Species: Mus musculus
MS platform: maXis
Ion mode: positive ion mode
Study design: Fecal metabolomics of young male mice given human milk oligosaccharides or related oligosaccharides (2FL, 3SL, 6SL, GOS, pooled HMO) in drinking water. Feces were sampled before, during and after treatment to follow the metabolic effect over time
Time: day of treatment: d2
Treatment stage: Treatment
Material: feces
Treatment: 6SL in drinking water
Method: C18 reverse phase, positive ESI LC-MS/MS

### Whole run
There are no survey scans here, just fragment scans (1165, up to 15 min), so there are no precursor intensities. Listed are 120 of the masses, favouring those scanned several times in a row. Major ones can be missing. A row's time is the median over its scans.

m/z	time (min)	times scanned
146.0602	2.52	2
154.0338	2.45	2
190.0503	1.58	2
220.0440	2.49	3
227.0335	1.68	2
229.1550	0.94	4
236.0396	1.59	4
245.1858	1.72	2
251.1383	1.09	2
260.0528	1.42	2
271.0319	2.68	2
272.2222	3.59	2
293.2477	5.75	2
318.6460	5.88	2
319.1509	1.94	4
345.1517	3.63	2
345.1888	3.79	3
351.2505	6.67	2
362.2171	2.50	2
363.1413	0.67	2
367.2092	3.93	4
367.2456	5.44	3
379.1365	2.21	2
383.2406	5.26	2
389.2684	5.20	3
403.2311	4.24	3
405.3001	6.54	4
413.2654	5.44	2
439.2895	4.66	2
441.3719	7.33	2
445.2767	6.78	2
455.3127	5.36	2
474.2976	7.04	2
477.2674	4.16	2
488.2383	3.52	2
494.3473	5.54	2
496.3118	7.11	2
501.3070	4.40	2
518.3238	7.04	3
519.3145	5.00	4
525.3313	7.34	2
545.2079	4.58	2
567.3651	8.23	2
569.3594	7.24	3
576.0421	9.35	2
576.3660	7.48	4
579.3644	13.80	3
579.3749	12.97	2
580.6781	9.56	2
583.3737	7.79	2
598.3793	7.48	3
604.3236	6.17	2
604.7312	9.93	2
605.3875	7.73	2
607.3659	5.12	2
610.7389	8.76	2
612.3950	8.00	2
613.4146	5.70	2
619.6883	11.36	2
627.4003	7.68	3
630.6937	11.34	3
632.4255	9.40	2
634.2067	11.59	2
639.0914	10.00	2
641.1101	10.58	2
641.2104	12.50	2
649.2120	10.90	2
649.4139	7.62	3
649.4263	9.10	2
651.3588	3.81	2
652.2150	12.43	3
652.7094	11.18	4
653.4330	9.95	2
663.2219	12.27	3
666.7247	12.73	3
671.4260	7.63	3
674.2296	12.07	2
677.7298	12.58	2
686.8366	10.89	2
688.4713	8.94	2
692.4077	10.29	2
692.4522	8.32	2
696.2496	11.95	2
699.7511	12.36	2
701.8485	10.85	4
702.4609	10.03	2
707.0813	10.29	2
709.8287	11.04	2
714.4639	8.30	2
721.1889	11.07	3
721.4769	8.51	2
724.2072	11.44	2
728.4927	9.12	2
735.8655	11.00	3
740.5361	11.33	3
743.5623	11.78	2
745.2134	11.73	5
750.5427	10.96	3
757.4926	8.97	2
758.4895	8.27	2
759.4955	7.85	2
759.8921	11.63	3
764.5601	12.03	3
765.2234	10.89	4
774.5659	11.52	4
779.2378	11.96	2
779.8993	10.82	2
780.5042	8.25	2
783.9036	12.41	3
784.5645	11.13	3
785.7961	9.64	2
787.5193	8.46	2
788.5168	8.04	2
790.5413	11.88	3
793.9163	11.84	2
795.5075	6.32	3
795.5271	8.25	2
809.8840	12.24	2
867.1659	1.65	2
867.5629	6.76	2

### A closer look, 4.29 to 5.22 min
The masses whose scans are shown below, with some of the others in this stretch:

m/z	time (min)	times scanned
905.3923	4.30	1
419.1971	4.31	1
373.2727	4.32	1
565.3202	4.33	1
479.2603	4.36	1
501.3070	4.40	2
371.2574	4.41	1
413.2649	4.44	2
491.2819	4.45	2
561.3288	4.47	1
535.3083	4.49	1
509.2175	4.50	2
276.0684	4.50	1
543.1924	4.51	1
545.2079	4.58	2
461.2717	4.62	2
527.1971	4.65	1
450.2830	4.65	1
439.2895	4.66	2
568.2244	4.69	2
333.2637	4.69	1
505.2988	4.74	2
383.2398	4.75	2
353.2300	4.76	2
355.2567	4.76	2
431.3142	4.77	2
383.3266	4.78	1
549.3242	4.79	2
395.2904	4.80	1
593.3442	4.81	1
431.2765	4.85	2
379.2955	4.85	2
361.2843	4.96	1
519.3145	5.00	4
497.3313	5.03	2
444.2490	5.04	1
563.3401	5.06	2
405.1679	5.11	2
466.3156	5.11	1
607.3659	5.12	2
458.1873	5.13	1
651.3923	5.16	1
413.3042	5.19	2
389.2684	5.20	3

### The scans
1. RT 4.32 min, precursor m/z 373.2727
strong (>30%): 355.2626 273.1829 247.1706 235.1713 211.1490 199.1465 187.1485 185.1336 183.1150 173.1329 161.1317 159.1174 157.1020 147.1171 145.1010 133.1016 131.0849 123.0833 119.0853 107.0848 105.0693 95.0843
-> Composition C24H37O3+; not identified further. Confidence 1.00. Likely class: Steroids and steroid derivatives.
Peaks:
355.2626 C24H35O2+
273.1829 C18H25O2+
247.1706 C16H23O2+
211.1490 C16H19+
199.1465 C15H19+
187.1485 C14H19+
183.1150 C14H15+
173.1329 C13H17+
161.1317 C12H17+
159.1174 C12H15+
157.1020 C12H13+
147.1171 C11H15+
145.1010 C11H13+
133.1016 C10H13+
131.0849 C10H11+
119.0853 C9H11+
107.0848 C8H11+
105.0693 C8H9+
95.0843 C7H11+

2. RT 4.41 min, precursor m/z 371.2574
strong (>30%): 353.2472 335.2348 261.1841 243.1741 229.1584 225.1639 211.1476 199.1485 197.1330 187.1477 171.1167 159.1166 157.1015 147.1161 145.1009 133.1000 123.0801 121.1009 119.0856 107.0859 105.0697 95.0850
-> Composition C24H35O3+; not identified further. Confidence 1.00. Likely class: Steroids and steroid derivatives.
Peaks:
353.2472 C24H33O2+
335.2348 C24H31O+
261.1841 C17H25O2+
243.1741 C17H23O+
229.1584 C16H21O+
225.1639 C17H21+
211.1476 C16H19+
199.1485 C15H19+
197.1330 C15H17+
187.1477 C14H19+
171.1167 C13H15+
159.1166 C12H15+
157.1015 C12H13+
147.1161 C11H15+
145.1009 C11H13+
133.1000 C10H13+
123.0801 C8H11O+
121.1009 C9H13+
119.0856 C9H11+
107.0859 C8H11+
105.0697 C8H9+
95.0850 C7H11+

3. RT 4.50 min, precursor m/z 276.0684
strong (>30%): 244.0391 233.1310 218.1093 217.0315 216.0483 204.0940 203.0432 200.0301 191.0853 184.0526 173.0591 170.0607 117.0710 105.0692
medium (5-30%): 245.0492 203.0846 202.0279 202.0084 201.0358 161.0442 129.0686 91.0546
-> Ion formula probably C14H14NO3S+. Confidence 0.90.
Peaks:
245.0492 C13H11NO2S+•
217.0315 C12H9O2S+
216.0483 C12H10NOS+
202.0084 C11H6O2S+•
200.0301 C12H8OS+•
184.0526 C12H8O2+•
173.0591 C11H9O2+
170.0607 C11H8NO+
129.0686 C10H9+
105.0692 C8H9+
91.0546 C7H7+

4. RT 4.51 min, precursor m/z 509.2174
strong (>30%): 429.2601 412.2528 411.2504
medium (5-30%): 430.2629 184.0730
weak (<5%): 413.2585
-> Likely formula C24H38O8S ([M+Na]+, ion C24H38NaO8S+). Confidence 0.99.
Candidates for C24H38O8S [M+Na]+, with the chance of each:
CC(CCC(=O)O)C1CCC2C3C(O)CC4CC(OS(=O)(=O)O)CCC4(C)C3CC(=O)C12C (in silico), p=13%
CC(CCC(=O)O)C1CCC2C3C(OS(=O)(=O)O)CC4CC(=O)CCC4(C)C3CC(O)C12C, p=13%
CC(CCC(=O)O)C1CCC2C3C(=O)CC4CC(O)CCC4(C)C3CC(OS(=O)(=O)O)C12C (in silico), p=3%
none of these, p=71%
Peaks:
429.2601 C24H38NaO5+
411.2504 C24H36NaO4+

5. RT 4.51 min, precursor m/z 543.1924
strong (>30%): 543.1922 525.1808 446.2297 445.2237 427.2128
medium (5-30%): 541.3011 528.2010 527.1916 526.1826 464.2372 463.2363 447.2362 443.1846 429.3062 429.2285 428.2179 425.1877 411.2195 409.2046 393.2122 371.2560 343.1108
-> Mass differences fit H2O to 525.1808, SO3 to 463.2363.

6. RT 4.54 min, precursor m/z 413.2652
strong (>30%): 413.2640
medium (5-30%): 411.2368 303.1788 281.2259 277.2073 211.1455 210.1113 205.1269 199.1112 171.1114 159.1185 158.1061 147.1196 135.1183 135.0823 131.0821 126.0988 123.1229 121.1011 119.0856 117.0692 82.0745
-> Ion formula probably C24H38NaO4+.

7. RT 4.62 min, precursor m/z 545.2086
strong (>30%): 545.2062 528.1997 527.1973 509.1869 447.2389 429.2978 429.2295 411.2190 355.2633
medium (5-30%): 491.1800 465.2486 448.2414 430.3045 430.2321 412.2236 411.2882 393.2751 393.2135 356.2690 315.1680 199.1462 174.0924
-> Mass differences fit H2O to 527.1973, 2 H2O to 509.1869, SO3 to 465.2486. Formula candidates: C23H37N4O7S2+ 0.08.

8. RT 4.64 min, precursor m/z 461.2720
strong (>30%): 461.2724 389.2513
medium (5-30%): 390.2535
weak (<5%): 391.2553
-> Likely formula C21H42O9 ([M+Na]+, ion C21H42NaO9+). Confidence 0.78.
Candidates for C21H42O9 [M+Na]+, with the chance of each:
CC(O)COC(C)COC(C)COC(C)COC(C)COC(C)COCCC(=O)O, p=24%
CC(O)COC(C)COC(C)COC(C)COC(C)COC(C)COC(C)C(=O)O (in silico), p=11%
none of these, p=65%

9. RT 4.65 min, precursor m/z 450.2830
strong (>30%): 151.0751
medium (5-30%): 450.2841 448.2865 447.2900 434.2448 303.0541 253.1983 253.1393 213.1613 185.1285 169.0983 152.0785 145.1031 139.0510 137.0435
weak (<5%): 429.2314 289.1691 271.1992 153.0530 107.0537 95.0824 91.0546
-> Ion formula probably C25H40NO6+. This scan alone may not settle the call. Confidence 0.81.
Peaks:
450.2841 C25H40NO6+ (precursor)
151.0751 C9H11O2+
137.0435 C4H9O5+
91.0546 C7H7+

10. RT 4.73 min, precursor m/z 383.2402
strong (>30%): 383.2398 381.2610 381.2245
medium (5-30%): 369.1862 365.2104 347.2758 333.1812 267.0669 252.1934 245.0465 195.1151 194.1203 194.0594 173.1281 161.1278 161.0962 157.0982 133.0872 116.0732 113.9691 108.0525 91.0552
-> Ion formula probably C17H31N6O4+. This spectrum alone may not be enough to confirm it.

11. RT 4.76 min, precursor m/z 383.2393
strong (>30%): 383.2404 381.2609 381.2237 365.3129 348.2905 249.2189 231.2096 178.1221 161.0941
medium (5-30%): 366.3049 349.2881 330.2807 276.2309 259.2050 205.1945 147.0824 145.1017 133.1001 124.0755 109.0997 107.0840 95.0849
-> Small ions: 145.1017 C11H13+, 95.0849 C7H11+.

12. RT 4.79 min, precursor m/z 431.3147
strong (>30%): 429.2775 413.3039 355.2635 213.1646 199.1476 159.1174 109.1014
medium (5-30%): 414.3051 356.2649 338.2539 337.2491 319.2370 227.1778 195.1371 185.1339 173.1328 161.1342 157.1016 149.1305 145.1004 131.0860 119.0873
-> [M+H-2H2O]+ of C27H46O6; best candidate, uncertain: CC(CCC(=O)OCCCO)C1CCC2C3C(O)C(O)C4CC(O)CCC4(C)C3CCC12C. Confidence 0.55.
Candidates for C27H46O6 [M+H-2H2O]+, with the chance of each:
CC(CCC(=O)OCCCO)C1CCC2C3C(O)C(O)C4CC(O)CCC4(C)C3CCC12C, p=55%
CC(CCC(=O)OCCCO)C1CCC2C3C(O)CC4CC(O)CCC4(C)C3CC(O)C12C, p=9%
CC(CCC(=O)OCC(O)CO)C1CCC2C3C(O)CC4CC(O)CCC4(C)C3CCC12C (in silico), p=5%
none of these, p=31%
Peaks:
413.3039 C27H41O3+
355.2635 C24H35O2+
227.1778 C17H23+
213.1646 C16H21+
199.1476 C15H19+
195.1371 C12H19O2+
173.1328 C13H17+
159.1174 C12H15+
157.1016 C12H13+
145.1004 C11H13+
131.0860 C10H11+
109.1014 C8H13+

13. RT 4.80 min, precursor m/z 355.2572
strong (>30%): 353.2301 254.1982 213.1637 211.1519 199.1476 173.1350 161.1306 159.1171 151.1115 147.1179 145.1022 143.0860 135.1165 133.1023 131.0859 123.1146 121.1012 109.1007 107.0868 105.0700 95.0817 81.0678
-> Small ions: 143.0860 C11H11+, 135.1165 C10H15+, 131.0859 C10H11+, 121.1012 C9H13+, 109.1007 C8H13+, 105.0700 C8H9+.

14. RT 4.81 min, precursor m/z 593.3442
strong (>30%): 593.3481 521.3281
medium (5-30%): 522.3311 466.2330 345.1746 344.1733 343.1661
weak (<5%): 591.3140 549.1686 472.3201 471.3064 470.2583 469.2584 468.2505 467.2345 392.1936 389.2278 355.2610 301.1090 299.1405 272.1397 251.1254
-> Ion formula probably C34H50NaO7+. Confidence 0.66.
Peaks:
593.3481 C34H50NaO7+ (precursor)
521.3281 C33H45O5+
466.2330 C26H35NaO6+•
389.2278 C21H34NaO5+
344.1733 C22H25NaO2+•
343.1661 C22H24NaO2+

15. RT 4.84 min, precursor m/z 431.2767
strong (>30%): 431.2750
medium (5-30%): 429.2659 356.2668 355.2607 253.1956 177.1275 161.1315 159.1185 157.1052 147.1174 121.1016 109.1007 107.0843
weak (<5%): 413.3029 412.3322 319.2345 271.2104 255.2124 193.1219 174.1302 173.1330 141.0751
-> Ion formula probably C24H40NaO5+.

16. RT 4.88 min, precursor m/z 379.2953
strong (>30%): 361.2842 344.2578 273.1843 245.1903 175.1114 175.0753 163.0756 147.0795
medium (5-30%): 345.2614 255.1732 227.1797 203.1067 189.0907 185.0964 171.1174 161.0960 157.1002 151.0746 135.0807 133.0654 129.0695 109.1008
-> Ion formula probably C22H39N2O3+. Confidence 0.54.
Peaks:
361.2842 C22H37N2O2+
344.2578 C22H34NO2+
245.1903 C17H25O+
203.1067 C13H15O2+
189.0907 C12H13O2+
185.0964 C13H13O+
175.1114 C12H15O+
175.0753 C11H11O2+
171.1174 C13H15+
163.0756 C10H11O2+
161.0960 C11H13O+
157.1002 C12H13+
151.0746 C9H11O2+
147.0795 C10H11O+
135.0807 C9H11O+
133.0654 C9H9O+
129.0695 C10H9+
109.1008 C8H13+

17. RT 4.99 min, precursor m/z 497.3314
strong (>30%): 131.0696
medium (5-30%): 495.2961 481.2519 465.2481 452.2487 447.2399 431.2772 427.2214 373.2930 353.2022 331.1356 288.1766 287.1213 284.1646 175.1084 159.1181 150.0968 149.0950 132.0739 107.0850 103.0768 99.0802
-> Ion formula probably C24H49O10+. This ion alone may not settle the call.

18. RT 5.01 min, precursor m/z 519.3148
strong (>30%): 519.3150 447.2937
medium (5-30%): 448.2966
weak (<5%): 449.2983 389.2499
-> Likely formula C24H48O10 ([M+Na]+, ion C24H48NaO10+). Confidence 0.85.
Candidates for C24H48O10 [M+Na]+, with the chance of each:
CC(O)COC(C)COC(C)COC(C)COC(C)COC(C)COC(C)COCCC(=O)O, p=22%
CC(O)COC(C)COC(C)COC(C)COC(C)COC(C)COC(C)COC(C)C(=O)O (in silico), p=4%
CCCCCCCOCCOCCOCCOCCOCCOCCOCCOCCC(=O)O, p=3%
CC(CO)OCC(C)OCC(C)OCC(C)OCC(C)OCC(C)OCC(C)OCCC(=O)O (in silico), p=3%
none of these, p=68%

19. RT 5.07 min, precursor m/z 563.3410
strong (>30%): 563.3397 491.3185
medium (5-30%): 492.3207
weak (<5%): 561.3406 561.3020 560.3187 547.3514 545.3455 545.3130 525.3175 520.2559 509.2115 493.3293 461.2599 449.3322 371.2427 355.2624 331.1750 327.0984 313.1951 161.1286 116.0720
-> Ion formula probably C27H48N4NaO7+. Confidence 0.54.
Peaks:
563.3397 C27H48N4NaO7+ (precursor)
493.3293 C27H45N2O6+

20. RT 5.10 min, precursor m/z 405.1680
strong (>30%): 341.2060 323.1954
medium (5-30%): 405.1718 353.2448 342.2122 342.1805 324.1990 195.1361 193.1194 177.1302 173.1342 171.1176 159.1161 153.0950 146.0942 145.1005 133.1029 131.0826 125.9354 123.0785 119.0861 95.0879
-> Small ions: 171.1176 C13H15+, 159.1161 C12H15+, 145.1005 C11H13+, 119.0861 C9H11+.

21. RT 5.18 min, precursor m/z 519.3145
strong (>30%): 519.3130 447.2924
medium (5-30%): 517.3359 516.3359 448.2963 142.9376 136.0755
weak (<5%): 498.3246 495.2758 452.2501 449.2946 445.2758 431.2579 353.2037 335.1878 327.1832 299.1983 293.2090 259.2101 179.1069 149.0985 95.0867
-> Likely formula C24H48O10 ([M+Na]+, ion C24H48NaO10+). This scan alone may not settle the call. Confidence 0.74.
Candidates for C24H48O10 [M+Na]+, with the chance of each:
CC(O)COC(C)COC(C)COC(C)COC(C)COC(C)COC(C)COCCC(=O)O, p=16%
CC(O)COC(C)COC(C)COC(C)COC(C)COC(C)COC(C)COC(C)C(=O)O (in silico), p=3%
none of these, p=81%

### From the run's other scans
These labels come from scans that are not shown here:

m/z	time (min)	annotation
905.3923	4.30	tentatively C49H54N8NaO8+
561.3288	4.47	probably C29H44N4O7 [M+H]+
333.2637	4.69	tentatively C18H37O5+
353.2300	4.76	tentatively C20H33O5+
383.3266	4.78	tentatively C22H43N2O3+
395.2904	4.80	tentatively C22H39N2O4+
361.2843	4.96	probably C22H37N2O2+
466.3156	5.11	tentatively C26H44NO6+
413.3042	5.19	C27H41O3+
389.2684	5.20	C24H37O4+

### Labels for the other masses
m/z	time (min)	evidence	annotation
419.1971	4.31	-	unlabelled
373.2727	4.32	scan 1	C24H37O3+
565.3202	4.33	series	probably an ethoxylated polymer, in a series with steps of C2H4O
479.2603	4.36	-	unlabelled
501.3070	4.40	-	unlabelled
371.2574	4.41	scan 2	C24H35O3+
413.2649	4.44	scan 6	tentatively C24H38NaO4+
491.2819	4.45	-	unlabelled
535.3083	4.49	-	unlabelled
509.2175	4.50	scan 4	probably C24H38O8S [M+Na]+
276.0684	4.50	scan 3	tentatively C14H14NO3S+
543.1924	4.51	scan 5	unlabelled
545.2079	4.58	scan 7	unlabelled
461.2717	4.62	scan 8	probably C21H42O9 [M+Na]+
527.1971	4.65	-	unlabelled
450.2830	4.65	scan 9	tentatively C25H40NO6+
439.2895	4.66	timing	probably [M+H]+ of the molecule that gives 461.2717 (C21H42O9)
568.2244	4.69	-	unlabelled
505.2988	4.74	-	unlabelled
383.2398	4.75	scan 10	tentatively C17H31N6O4+
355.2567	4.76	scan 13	unlabelled
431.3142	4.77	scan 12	tentatively CC(CCC(=O)OCCCO)C1CCC2C3C(O)C(O)C4CC(O)CCC4(C)C3CCC12C, C27H46O6 [M+H-2H2O]+
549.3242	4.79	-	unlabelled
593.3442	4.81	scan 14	tentatively C34H50NaO7+
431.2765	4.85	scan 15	tentatively C24H40NaO5+
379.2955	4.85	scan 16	tentatively C22H39N2O3+
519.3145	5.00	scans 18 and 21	probably C24H48O10 [M+Na]+
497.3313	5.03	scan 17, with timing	probably [M+H]+ of the molecule that gives 519.3145 (C24H48O10)
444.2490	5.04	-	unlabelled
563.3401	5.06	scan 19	tentatively C27H48N4NaO7+
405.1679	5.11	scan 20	unlabelled
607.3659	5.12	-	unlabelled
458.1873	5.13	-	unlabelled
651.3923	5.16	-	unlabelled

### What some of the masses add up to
- At 4.62 min, 2 masses probably come from one molecule, C21H42O9: 461.2717 [M+Na]+ and 439.2895 [M+H]+.
- At 5.00 min, 2 masses probably come from one molecule, C24H48O10: 519.3145 [M+Na]+ and 497.3313 [M+H]+.